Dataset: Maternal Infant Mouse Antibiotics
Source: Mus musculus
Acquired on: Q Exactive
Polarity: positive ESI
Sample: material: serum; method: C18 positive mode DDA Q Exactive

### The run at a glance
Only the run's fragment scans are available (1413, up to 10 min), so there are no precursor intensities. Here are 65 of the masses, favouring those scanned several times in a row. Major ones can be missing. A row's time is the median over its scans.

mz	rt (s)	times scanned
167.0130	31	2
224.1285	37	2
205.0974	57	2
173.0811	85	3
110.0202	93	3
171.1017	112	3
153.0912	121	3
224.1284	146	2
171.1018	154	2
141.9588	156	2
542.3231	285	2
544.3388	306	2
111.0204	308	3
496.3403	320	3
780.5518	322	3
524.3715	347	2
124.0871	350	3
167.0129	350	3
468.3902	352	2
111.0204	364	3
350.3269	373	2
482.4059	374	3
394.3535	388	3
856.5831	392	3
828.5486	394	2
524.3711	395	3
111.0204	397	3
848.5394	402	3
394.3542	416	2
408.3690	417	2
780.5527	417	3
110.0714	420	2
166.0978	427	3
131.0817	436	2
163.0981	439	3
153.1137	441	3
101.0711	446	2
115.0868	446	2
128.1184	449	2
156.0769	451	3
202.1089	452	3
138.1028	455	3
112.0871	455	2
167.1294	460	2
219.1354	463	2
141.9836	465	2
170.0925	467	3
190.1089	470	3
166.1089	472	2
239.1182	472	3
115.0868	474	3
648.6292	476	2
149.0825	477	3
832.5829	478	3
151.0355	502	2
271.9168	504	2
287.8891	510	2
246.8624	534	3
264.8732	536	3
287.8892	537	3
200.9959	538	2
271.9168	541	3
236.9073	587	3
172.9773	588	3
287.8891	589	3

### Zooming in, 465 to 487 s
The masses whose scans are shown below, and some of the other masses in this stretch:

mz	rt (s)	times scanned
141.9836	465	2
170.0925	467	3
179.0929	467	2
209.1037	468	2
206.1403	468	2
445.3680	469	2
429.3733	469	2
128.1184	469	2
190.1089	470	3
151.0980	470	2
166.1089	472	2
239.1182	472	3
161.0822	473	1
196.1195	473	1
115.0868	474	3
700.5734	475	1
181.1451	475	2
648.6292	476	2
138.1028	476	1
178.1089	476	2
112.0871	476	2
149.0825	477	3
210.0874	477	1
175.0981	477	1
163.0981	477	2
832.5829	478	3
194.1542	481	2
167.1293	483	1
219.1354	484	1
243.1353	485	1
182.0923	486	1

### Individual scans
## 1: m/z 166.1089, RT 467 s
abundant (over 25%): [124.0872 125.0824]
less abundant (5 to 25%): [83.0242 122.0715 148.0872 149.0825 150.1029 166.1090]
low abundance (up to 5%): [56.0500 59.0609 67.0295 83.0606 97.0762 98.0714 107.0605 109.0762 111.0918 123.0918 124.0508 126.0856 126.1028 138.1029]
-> Ion formula C7H12N5+; adduct and structure open. Confidence 1.00.
Peak formulas, by exact mass: 166.1090 precursor; 149.0825 C7H9N4+; 125.0824 C5H9N4+; 124.0872 C6H10N3+; 122.0715 C6H8N3+; 109.0762 C6H9N2+; 83.0606 C4H7N2+

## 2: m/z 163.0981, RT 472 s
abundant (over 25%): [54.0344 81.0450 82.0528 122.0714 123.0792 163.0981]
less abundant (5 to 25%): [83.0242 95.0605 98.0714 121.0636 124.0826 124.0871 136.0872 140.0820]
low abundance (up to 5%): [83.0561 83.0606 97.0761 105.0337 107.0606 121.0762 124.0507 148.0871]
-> Ion formula C8H11N4+; adduct and structure open. Confidence 1.00.
Peak formulas, by exact mass: 163.0981 precursor; 136.0872 C7H10N3+; 124.0871 C6H10N3+; 123.0792 C6H9N3+•; 122.0714 C6H8N3+; 121.0636 C6H7N3+•; 98.0714 C4H8N3+; 95.0605 C5H7N2+; 81.0450 C4H5N2+; 54.0344 C3H4N+

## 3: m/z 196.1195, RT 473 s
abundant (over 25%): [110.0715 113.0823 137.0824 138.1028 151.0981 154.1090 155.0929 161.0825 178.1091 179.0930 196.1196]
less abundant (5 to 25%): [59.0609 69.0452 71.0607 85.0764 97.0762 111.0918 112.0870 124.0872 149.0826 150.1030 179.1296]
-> Ion formula C8H14N5O+; adduct and structure open. Confidence 0.98.
Peak formulas, by exact mass: 196.1196 precursor; 179.0930 C8H11N4O+; 178.1091 C8H12N5+; 161.0825 C8H9N4+; 155.0929 C6H11N4O+; 154.1090 C6H12N5+; 151.0981 C7H11N4+; 149.0826 C7H9N4+; 138.1028 C7H12N3+; 137.0824 C6H9N4+; 124.0872 C6H10N3+; 113.0823 C4H9N4+; 112.0870 C5H10N3+; 111.0918 C6H11N2+; 110.0715 C5H8N3+; 97.0762 C5H9N2+; 85.0764 C4H9N2+; 71.0607 C3H7N2+; 69.0452 C3H5N2+; 59.0609 C2H7N2+

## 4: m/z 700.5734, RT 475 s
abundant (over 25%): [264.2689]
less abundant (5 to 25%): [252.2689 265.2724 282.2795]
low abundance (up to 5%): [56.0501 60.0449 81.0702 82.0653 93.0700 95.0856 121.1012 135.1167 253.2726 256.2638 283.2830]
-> The fragments point to hexosylceramide: HexCer 18:1;O2/16:0, C40H77NO8, [M+H]+.
Peak formulas, by exact mass: 282.2795 C18H36NO+; 264.2689 C18H34N+; 252.2689 C17H34N+

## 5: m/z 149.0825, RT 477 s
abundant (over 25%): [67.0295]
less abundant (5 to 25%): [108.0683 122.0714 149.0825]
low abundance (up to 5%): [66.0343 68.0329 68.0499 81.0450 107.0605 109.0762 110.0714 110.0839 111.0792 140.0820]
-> Ion formula C7H9N4+; adduct and structure open. Confidence 1.00.
Peak formulas, by exact mass: 149.0825 precursor; 122.0714 C6H8N3+; 108.0683 C6H8N2+•; 67.0295 C3H3N2+

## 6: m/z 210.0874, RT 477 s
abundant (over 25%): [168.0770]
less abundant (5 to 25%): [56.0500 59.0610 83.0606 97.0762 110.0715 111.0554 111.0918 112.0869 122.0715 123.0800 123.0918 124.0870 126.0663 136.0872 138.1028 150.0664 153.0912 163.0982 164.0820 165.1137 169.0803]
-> Ion formula C9H12N3O3+; adduct and structure open. Confidence 0.99.
Peak formulas, by exact mass: 168.0770 C7H10N3O2+; 164.0820 C8H10N3O+; 150.0664 C7H8N3O+; 138.1028 C7H12N3+; 136.0872 C7H10N3+; 126.0663 C5H8N3O+; 124.0870 C6H10N3+; 123.0918 C7H11N2+; 123.0800 C8H11O+; 122.0715 C6H8N3+; 112.0869 C5H10N3+; 111.0918 C6H11N2+; 111.0554 C5H7N2O+; 110.0715 C5H8N3+; 97.0762 C5H9N2+; 83.0606 C4H7N2+; 59.0610 C2H7N2+; 56.0500 C3H6N+

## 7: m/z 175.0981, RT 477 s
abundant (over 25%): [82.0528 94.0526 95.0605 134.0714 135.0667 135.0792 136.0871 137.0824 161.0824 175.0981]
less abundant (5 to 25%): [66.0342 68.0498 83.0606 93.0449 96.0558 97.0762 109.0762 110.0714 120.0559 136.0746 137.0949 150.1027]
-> Ion formula C9H11N4+; adduct and structure open. Confidence 1.00.
Peak formulas, by exact mass: 175.0981 precursor; 161.0824 C8H9N4+; 137.0824 C6H9N4+; 136.0871 C7H10N3+; 135.0792 C7H9N3+•; 135.0667 C6H7N4+; 134.0714 C7H8N3+; 120.0559 C6H6N3+; 110.0714 C5H8N3+; 109.0762 C6H9N2+; 97.0762 C5H9N2+; 96.0558 C4H6N3+; 95.0605 C5H7N2+; 94.0526 C5H6N2+•; 93.0449 C5H5N2+; 83.0606 C4H7N2+; 68.0498 C4H6N+; 66.0342 C4H4N+

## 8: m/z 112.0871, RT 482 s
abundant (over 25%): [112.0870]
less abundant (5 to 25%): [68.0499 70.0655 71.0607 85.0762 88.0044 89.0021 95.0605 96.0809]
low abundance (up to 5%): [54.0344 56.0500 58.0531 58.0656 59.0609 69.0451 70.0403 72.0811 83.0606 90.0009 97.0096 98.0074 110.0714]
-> Ion formula C5H10N3+; adduct and structure open. Confidence 1.00.
Peak formulas, by exact mass: 112.0870 precursor; 95.0605 C5H7N2+; 85.0762 C4H9N2+; 83.0606 C4H7N2+; 72.0811 C4H10N+; 71.0607 C3H7N2+; 70.0655 C4H8N+; 69.0451 C3H5N2+; 68.0499 C4H6N+; 59.0609 C2H7N2+; 58.0656 C3H8N+; 56.0500 C3H6N+; 54.0344 C3H4N+

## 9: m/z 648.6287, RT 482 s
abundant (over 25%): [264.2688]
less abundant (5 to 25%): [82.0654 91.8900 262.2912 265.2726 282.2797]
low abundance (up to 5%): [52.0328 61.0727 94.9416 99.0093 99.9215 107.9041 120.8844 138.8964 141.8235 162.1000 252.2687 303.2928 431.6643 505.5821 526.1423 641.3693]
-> Level 3: Cer 18:1;O2/24:1 | C42H81NO3 | [M+H]+.
Peak formulas, by exact mass: 282.2797 C18H36NO+; 264.2688 C18H34N+; 252.2687 C17H34N+; 82.0654 C5H8N+

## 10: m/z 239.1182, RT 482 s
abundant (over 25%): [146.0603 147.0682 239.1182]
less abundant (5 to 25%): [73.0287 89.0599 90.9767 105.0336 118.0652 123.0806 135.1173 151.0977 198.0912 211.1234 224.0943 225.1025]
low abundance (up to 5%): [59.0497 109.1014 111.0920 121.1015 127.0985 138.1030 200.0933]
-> Ion C15H15N2O+, likely [M+H]+ of C15H14N2O; structure open. Confidence 0.72.
Peak formulas, by exact mass: 239.1182 precursor; 225.1025 C14H13N2O+; 224.0943 C14H12N2O+•; 211.1234 C14H15N2+; 198.0912 C13H12NO+; 147.0682 C9H9NO+•; 146.0603 C9H8NO+; 123.0806 C8H11O+; 118.0652 C8H8N+; 105.0336 C7H5O+; 59.0497 C3H7O+
Ranked candidates for C15H14N2O [M+H]+: 0.06 2-anilino-2-(4-methoxyphenyl)acetonitrile, COc1ccc(C(C#N)Nc2ccccc2)cc1; 0.05 3-(4-aminophenyl)-N-phenylprop-2-enamide, Nc1ccc(C=CC(=O)Nc2ccccc2)cc1; 0.89 none of these

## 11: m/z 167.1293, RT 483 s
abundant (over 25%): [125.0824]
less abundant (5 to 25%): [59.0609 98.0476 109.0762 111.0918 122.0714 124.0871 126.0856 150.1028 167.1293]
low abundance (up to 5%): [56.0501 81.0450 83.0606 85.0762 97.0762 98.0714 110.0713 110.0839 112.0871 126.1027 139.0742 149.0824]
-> Ion formula C8H15N4+; adduct and structure open. Confidence 1.00.
Peak formulas, by exact mass: 167.1293 precursor; 150.1028 C8H12N3+; 126.1027 C6H12N3+; 125.0824 C5H9N4+; 124.0871 C6H10N3+; 122.0714 C6H8N3+; 111.0918 C6H11N2+; 109.0762 C6H9N2+; 59.0609 C2H7N2+

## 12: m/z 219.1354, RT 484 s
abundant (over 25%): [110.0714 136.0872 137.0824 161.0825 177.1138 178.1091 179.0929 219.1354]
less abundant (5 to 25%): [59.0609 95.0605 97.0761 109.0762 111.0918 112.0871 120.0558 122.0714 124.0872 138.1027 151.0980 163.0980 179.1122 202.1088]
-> Ion formula C10H15N6+; adduct and structure open. Confidence 0.97.
Peak formulas, by exact mass: 219.1354 precursor; 202.1088 C10H12N5+; 178.1091 C8H12N5+; 163.0980 C8H11N4+; 161.0825 C8H9N4+; 151.0980 C7H11N4+; 138.1027 C7H12N3+; 137.0824 C6H9N4+; 136.0872 C7H10N3+; 124.0872 C6H10N3+; 122.0714 C6H8N3+; 120.0558 C6H6N3+; 112.0871 C5H10N3+; 111.0918 C6H11N2+; 110.0714 C5H8N3+; 109.0762 C6H9N2+; 97.0761 C5H9N2+; 95.0605 C5H7N2+; 59.0609 C2H7N2+

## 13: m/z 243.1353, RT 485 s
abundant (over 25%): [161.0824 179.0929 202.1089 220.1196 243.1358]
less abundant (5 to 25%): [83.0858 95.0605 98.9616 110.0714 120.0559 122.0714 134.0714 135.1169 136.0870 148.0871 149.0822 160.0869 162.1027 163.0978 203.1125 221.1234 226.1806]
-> Ion formula C12H15N6+; adduct and structure open. Another ion of the same compound would help confirm this. Confidence 0.97.
Peak formulas, by exact mass: 243.1358 precursor; 202.1089 C10H12N5+; 163.0978 C8H11N4+; 162.1027 C9H12N3+; 161.0824 C8H9N4+; 160.0869 C9H10N3+; 149.0822 C7H9N4+; 148.0871 C8H10N3+; 136.0870 C7H10N3+; 134.0714 C7H8N3+; 122.0714 C6H8N3+; 120.0559 C6H6N3+; 110.0714 C5H8N3+; 95.0605 C5H7N2+; 83.0858 C6H11+

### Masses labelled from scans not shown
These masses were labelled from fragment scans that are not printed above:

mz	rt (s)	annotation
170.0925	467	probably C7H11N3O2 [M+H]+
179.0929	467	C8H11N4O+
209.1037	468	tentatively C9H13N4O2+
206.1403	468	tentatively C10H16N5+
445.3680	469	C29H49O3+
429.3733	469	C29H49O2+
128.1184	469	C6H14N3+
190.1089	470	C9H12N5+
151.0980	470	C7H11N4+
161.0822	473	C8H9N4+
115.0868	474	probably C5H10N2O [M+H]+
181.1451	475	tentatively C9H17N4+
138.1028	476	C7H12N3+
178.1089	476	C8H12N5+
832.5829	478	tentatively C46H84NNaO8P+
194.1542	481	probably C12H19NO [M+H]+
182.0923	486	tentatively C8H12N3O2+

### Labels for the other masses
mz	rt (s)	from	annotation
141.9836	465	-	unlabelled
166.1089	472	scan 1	C7H12N5+
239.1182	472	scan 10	probably C15H14N2O [M+H]+
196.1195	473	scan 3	C8H14N5O+
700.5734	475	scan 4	HexCer 18:1;O2/16:0, C40H77NO8 [M+H]+
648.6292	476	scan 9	Cer 18:1;O2/24:1, C42H81NO3 [M+H]+
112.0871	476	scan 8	C5H10N3+
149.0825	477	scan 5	C7H9N4+
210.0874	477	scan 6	C9H12N3O3+
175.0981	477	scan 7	C9H11N4+
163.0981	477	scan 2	C8H11N4+
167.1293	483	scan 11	C8H15N4+
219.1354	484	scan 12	C10H15N6+
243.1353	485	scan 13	probably C12H15N6+